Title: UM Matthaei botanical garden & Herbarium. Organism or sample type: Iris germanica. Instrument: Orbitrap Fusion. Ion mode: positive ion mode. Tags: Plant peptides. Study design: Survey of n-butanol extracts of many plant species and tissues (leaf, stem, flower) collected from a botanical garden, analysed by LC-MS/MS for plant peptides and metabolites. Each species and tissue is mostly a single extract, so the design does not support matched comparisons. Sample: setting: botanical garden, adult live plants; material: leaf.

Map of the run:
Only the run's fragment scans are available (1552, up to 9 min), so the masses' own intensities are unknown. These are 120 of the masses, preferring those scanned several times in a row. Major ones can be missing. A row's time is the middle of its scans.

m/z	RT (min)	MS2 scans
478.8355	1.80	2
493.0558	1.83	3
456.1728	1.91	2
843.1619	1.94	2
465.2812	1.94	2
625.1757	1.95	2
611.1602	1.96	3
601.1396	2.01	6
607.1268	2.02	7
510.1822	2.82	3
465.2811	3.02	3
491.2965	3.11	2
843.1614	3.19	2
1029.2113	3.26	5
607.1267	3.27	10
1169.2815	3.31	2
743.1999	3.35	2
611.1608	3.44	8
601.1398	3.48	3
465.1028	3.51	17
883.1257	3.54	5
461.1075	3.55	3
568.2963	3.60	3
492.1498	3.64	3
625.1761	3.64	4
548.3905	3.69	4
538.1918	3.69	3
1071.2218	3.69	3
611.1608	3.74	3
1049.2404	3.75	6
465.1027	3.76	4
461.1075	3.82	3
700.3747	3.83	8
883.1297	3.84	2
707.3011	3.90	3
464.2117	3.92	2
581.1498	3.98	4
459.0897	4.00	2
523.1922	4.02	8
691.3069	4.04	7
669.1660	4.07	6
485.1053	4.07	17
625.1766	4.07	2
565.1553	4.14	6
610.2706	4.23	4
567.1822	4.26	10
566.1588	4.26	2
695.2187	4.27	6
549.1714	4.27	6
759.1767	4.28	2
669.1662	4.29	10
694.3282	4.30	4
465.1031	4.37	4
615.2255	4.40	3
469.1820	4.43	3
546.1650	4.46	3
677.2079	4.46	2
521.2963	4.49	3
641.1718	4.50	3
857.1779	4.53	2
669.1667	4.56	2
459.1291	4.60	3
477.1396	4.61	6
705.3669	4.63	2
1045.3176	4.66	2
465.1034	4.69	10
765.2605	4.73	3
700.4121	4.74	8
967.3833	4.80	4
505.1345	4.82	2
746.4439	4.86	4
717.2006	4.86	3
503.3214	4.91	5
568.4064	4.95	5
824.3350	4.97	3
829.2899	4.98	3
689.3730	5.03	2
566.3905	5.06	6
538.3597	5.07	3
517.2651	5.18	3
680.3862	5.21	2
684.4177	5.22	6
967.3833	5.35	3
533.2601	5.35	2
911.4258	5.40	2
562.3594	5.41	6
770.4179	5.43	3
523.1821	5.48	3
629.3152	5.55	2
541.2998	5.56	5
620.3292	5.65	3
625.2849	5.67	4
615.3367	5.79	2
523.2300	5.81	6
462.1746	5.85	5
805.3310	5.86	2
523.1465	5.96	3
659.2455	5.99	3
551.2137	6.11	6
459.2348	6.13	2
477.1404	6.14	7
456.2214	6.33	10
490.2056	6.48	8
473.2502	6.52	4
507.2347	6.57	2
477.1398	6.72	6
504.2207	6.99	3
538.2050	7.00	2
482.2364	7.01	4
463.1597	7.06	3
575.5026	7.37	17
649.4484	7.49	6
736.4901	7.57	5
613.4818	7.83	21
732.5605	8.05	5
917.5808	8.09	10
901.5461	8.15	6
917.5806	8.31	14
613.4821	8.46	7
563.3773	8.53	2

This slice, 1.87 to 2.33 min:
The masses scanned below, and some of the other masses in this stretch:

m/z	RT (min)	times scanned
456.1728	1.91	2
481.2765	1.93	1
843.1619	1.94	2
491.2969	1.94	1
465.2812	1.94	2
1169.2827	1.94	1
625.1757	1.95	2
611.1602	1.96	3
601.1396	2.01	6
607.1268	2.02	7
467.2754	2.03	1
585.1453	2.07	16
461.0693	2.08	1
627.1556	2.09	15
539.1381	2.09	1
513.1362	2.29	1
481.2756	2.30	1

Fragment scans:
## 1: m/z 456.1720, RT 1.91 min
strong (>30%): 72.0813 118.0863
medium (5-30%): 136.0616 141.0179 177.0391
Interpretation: Best ion formula, uncertain: C17H30NO13+.
Peaks:
- 72.0813 = C4H10N+
- 118.0863 = C5H12NO2+
- 141.0179 = C6H5O4+
- 177.0391 = C6H9O6+

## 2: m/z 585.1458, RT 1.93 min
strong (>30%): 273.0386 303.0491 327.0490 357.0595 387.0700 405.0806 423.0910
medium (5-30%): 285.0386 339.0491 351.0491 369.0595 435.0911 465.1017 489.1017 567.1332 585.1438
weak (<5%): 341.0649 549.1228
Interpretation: Composition C25H29O16+; not identified further. Likely class: Benzopyrans.
Peaks:
- 273.0386 = C14H9O6+
- 285.0386 = C15H9O6+
- 303.0491 = C15H11O7+
- 327.0490 = C17H11O7+
- 341.0649 = C18H13O7+
- 357.0595 = C18H13O8+
- 387.0700 = C19H15O9+
- 405.0806 = C19H17O10+
- 423.0910 = C19H19O11+
- 435.0911 = C20H19O11+
- 465.1017 = C21H21O12+
- 489.1017 = C23H21O12+
- 549.1228 = C25H25O14+
- 567.1332 = C25H27O15+
- 585.1438 = C25H29O16+ precursor

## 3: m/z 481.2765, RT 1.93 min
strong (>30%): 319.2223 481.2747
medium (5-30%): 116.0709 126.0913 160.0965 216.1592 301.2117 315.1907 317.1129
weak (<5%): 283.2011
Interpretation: Losses from the precursor: C6H10O5 to 319.2223, C6H12O6 to 301.2117. By mass alone: 116.0709 C5H10NO2+. Ranked ion formulas (unconfirmed): C21H41N2O10+, score 0.23. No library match.

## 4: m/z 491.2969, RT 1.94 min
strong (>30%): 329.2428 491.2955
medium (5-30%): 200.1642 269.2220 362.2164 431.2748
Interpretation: Likely formula C23H42N2O9 ([M+H]+, ion C23H43N2O9+).
Peaks:
- 200.1642 = C11H22NO2+
- 269.2220 = C15H29N2O2+
- 329.2428 = C17H33N2O4+
- 362.2164 = C17H32NO7+
- 431.2748 = C21H39N2O7+
- 491.2955 = C23H43N2O9+ precursor

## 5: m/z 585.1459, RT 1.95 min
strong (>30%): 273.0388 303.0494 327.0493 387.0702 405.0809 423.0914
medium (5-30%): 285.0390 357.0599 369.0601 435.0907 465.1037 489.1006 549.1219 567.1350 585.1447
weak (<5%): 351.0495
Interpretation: Composition C25H29O16+; not identified further. Likely class: Benzopyrans.
Peaks:
- 273.0388 = C14H9O6+
- 285.0390 = C15H9O6+
- 303.0494 = C15H11O7+
- 327.0493 = C17H11O7+
- 357.0599 = C18H13O8+
- 387.0702 = C19H15O9+
- 405.0809 = C19H17O10+
- 423.0914 = C19H19O11+
- 435.0907 = C20H19O11+
- 465.1037 = C21H21O12+
- 549.1219 = C25H25O14+
- 567.1350 = C25H27O15+
- 585.1447 = C25H29O16+ precursor

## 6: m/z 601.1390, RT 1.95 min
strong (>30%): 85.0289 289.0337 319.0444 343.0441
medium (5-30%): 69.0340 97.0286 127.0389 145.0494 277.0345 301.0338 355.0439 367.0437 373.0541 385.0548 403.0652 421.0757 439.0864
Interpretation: Likely formula C25H28O17 ([M+H]+, ion C25H29O17+).
Peaks:
- 69.0340 = C4H5O+
- 85.0289 = C4H5O2+
- 97.0286 = C5H5O2+
- 127.0389 = C6H7O3+
- 145.0494 = C6H9O4+
- 277.0345 = C13H9O7+
- 289.0337 = C14H9O7+
- 301.0338 = C15H9O7+
- 319.0444 = C15H11O8+
- 343.0441 = C17H11O8+
- 373.0541 = C18H13O9+
- 403.0652 = C19H15O10+
- 421.0757 = C19H17O11+
- 439.0864 = C19H19O12+

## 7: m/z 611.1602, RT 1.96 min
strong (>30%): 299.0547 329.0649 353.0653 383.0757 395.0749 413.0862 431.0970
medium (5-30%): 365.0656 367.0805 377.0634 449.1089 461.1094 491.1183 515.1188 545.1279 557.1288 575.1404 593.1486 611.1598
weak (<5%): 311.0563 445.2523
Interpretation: Composition C27H31O16+; not identified further.
Peaks:
- 299.0547 = C16H11O6+
- 311.0563 = C17H11O6+
- 329.0649 = C17H13O7+
- 353.0653 = C19H13O7+
- 367.0805 = C20H15O7+
- 383.0757 = C20H15O8+
- 413.0862 = C21H17O9+
- 431.0970 = C21H19O10+
- 449.1089 = C21H21O11+
- 461.1094 = C22H21O11+
- 491.1183 = C23H23O12+
- 515.1188 = C25H23O12+
- 545.1279 = C26H25O13+
- 557.1288 = C27H25O13+
- 575.1404 = C27H27O14+
- 593.1486 = C27H29O15+
- 611.1598 = C27H31O16+ precursor

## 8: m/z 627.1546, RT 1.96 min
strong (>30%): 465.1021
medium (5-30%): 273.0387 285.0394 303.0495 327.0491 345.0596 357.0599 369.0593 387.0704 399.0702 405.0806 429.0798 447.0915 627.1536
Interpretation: Likely formula C27H30O17 ([M+H]+, ion C27H31O17+). Likely class: Benzopyrans.
Peaks:
- 273.0387 = C14H9O6+
- 285.0394 = C15H9O6+
- 303.0495 = C15H11O7+
- 327.0491 = C17H11O7+
- 345.0596 = C17H13O8+
- 357.0599 = C18H13O8+
- 369.0593 = C19H13O8+
- 387.0704 = C19H15O9+
- 399.0702 = C20H15O9+
- 405.0806 = C19H17O10+
- 429.0798 = C21H17O10+
- 447.0915 = C21H19O11+
- 465.1021 = C21H21O12+
- 627.1536 = C27H31O17+ precursor

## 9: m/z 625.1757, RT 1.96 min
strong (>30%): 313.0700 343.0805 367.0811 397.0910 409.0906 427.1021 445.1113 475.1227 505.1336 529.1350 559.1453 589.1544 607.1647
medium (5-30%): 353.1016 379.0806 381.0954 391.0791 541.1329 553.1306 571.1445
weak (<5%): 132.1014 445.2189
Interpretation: Composition C28H33O16+; not identified further. Likely class: Flavonoids.
Peaks:
- 313.0700 = C17H13O6+
- 343.0805 = C18H15O7+
- 353.1016 = C20H17O6+
- 367.0811 = C20H15O7+
- 381.0954 = C21H17O7+
- 397.0910 = C21H17O8+
- 427.1021 = C22H19O9+
- 445.1113 = C22H21O10+
- 475.1227 = C23H23O11+
- 505.1336 = C24H25O12+
- 529.1350 = C26H25O12+
- 541.1329 = C27H25O12+
- 559.1453 = C27H27O13+
- 571.1445 = C28H27O13+
- 589.1544 = C28H29O14+
- 607.1647 = C28H31O15+

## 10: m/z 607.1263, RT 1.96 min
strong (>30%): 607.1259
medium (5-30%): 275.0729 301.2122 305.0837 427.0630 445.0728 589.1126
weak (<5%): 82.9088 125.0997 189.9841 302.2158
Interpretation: Likely formula C25H28O16 ([M+Na]+, ion C25H28NaO16+). Likely class: Benzopyrans.
Ranked candidates for C25H28O16 [M+Na]+:
- O=c1c2cc(O)c(O)cc2oc2cc(O)c(C3OC(COC4OC(CO)C(O)C(O)C4O)C(O)C(O)C3O)c(O)c12 (in silico), p=11%
- other, p=89%
Peaks:
- 275.0729 = C9H16NaO8+
- 305.0837 = C10H18NaO9+
- 427.0630 = C19H16NaO10+
- 445.0728 = C19H18NaO11+
- 607.1259 = C25H28NaO16+ precursor

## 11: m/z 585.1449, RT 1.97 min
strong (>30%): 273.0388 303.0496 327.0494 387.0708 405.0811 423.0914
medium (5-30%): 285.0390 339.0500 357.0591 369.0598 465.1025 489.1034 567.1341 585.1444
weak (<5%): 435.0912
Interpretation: Composition C25H29O16+; not identified further. Likely class: Benzopyrans.
Peaks:
- 273.0388 = C14H9O6+
- 285.0390 = C15H9O6+
- 303.0496 = C15H11O7+
- 327.0494 = C17H11O7+
- 357.0591 = C18H13O8+
- 387.0708 = C19H15O9+
- 405.0811 = C19H17O10+
- 423.0914 = C19H19O11+
- 435.0912 = C20H19O11+
- 465.1025 = C21H21O12+
- 489.1034 = C23H21O12+
- 567.1341 = C25H27O15+
- 585.1444 = C25H29O16+ precursor

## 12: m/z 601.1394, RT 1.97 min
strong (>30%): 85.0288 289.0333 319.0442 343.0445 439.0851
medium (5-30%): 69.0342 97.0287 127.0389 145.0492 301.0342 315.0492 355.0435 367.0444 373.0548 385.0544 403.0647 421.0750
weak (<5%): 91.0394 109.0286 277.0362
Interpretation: Likely formula C25H28O17 ([M+H]+, ion C25H29O17+). Likely class: Benzopyrans.
Peaks:
- 69.0342 = C4H5O+
- 85.0288 = C4H5O2+
- 91.0394 = C3H7O3+
- 97.0287 = C5H5O2+
- 109.0286 = C6H5O2+
- 127.0389 = C6H7O3+
- 145.0492 = C6H9O4+
- 289.0333 = C14H9O7+
- 301.0342 = C15H9O7+
- 315.0492 = C16H11O7+
- 319.0442 = C15H11O8+
- 343.0445 = C17H11O8+
- 373.0548 = C18H13O9+
- 403.0647 = C19H15O10+
- 421.0750 = C19H17O11+

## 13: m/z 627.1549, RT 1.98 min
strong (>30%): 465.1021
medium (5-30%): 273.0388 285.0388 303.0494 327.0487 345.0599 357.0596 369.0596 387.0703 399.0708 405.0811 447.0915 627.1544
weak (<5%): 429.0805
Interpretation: Likely formula C27H30O17 ([M+H]+, ion C27H31O17+). Likely class: Benzopyrans.
Peaks:
- 273.0388 = C14H9O6+
- 285.0388 = C15H9O6+
- 303.0494 = C15H11O7+
- 327.0487 = C17H11O7+
- 345.0599 = C17H13O8+
- 357.0596 = C18H13O8+
- 369.0596 = C19H13O8+
- 387.0703 = C19H15O9+
- 399.0708 = C20H15O9+
- 405.0811 = C19H17O10+
- 429.0805 = C21H17O10+
- 447.0915 = C21H19O11+
- 465.1021 = C21H21O12+
- 627.1544 = C27H31O17+ precursor

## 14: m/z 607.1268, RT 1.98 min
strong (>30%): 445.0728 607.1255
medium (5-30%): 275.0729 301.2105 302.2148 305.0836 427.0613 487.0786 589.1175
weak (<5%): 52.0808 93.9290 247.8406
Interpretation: Likely formula C25H28O16 ([M+Na]+, ion C25H28NaO16+). Likely class: Benzopyrans.
Ranked candidates for C25H28O16 [M+Na]+:
- O=c1c2cc(O)c(O)cc2oc2cc(O)c(C3OC(COC4OC(CO)C(O)C(O)C4O)C(O)C(O)C3O)c(O)c12 (in silico), p=11%
- other, p=89%
Peaks:
- 275.0729 = C9H16NaO8+
- 305.0836 = C10H18NaO9+
- 445.0728 = C19H18NaO11+
- 589.1175 = C25H26NaO15+
- 607.1255 = C25H28NaO16+ precursor

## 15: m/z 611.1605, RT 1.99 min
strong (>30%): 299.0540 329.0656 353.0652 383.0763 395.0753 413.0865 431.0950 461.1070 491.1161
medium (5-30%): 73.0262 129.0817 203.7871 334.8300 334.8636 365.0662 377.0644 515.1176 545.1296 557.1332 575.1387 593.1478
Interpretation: Composition C27H31O16+; not identified further.
Peaks:
- 299.0540 = C16H11O6+
- 329.0656 = C17H13O7+
- 353.0652 = C19H13O7+
- 383.0763 = C20H15O8+
- 413.0865 = C21H17O9+
- 461.1070 = C22H21O11+
- 515.1176 = C25H23O12+
- 545.1296 = C26H25O13+
- 575.1387 = C27H27O14+
- 593.1478 = C27H29O15+

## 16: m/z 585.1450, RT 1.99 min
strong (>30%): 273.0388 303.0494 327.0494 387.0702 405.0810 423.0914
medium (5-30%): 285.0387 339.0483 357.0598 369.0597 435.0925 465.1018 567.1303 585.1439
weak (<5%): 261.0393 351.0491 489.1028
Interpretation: Composition C25H29O16+; not identified further. Likely class: Benzopyrans.
Peaks:
- 261.0393 = C13H9O6+
- 273.0388 = C14H9O6+
- 285.0387 = C15H9O6+
- 303.0494 = C15H11O7+
- 327.0494 = C17H11O7+
- 357.0598 = C18H13O8+
- 387.0702 = C19H15O9+
- 405.0810 = C19H17O10+
- 423.0914 = C19H19O11+
- 435.0925 = C20H19O11+
- 465.1018 = C21H21O12+
- 489.1028 = C23H21O12+
- 585.1439 = C25H29O16+ precursor

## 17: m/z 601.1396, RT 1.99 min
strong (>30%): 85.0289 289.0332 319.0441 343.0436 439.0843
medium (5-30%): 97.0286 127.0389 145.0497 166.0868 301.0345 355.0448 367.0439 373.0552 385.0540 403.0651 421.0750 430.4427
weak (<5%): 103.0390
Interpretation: Likely formula C25H28O17 ([M+H]+, ion C25H29O17+). Likely class: Benzopyrans.
Peaks:
- 85.0289 = C4H5O2+
- 97.0286 = C5H5O2+
- 103.0390 = C4H7O3+
- 127.0389 = C6H7O3+
- 145.0497 = C6H9O4+
- 289.0332 = C14H9O7+
- 301.0345 = C15H9O7+
- 319.0441 = C15H11O8+
- 343.0436 = C17H11O8+
- 373.0552 = C18H13O9+
- 403.0651 = C19H15O10+
- 421.0750 = C19H17O11+

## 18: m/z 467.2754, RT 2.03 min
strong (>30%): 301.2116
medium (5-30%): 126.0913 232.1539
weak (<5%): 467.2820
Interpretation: Ranked ion formulas (unconfirmed): C24H39N2O7+, score 0.42. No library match.

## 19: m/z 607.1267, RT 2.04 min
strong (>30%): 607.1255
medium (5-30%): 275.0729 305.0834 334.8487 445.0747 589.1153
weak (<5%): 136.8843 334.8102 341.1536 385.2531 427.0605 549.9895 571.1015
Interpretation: Best ion formula, uncertain: C25H28NaO16+.
Ranked candidates for C25H28O16 [M+Na]+:
- Neomangiferin, O=c1c2cc(OC3OC(CO)C(O)C(O)C3O)c(O)cc2oc2cc(O)c(C3OC(CO)C(O)C(O)C3O)c(O)c12, p=8%
- O=c1c2cc(O)c(OC3OC(CO)C(O)C(O)C3O)cc2oc2cc(O)c(C3OC(CO)C(O)C(O)C3O)c(O)c12, p=5%
- other, p=87%
Peaks:
- 275.0729 = C9H16NaO8+
- 305.0834 = C10H18NaO9+
- 445.0747 = C19H18NaO11+
- 589.1153 = C25H26NaO15+
- 607.1255 = C25H28NaO16+ precursor

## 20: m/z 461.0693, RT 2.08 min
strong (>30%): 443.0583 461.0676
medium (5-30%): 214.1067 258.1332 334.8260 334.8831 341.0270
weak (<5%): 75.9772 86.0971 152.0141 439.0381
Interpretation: Losses from the precursor: H2O to 443.0583. By mass alone: 86.0971 C5H12N+. No confident formula. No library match.

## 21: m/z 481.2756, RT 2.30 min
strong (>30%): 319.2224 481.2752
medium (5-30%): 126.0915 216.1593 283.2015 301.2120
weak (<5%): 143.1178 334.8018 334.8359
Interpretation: Losses from the precursor: C6H10O5 to 319.2224, C6H12O6 to 301.2120. By mass alone: 126.0915 C7H12NO+. Ranked ion formulas (unconfirmed): C21H41N2O10+, score 0.44. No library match.

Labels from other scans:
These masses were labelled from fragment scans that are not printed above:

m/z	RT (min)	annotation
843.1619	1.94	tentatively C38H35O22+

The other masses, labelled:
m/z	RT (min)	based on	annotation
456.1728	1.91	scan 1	tentatively C17H30NO13+
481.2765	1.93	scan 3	unlabelled
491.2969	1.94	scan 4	probably C23H42N2O9 [M+H]+
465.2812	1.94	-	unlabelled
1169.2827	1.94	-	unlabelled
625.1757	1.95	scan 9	C28H33O16+
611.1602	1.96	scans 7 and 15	C27H31O16+
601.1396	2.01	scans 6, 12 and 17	probably C25H28O17 [M+H]+
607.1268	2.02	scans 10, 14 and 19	probably C25H28O16 [M+Na]+
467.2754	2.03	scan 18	unlabelled
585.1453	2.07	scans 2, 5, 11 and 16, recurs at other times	C25H29O16+ (perhaps background, or a peak's tail)
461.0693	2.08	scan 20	unlabelled
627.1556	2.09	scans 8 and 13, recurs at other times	probably C27H30O17 [M+H]+ (perhaps background, or a peak's tail)
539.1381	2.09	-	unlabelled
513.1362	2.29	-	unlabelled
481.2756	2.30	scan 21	unlabelled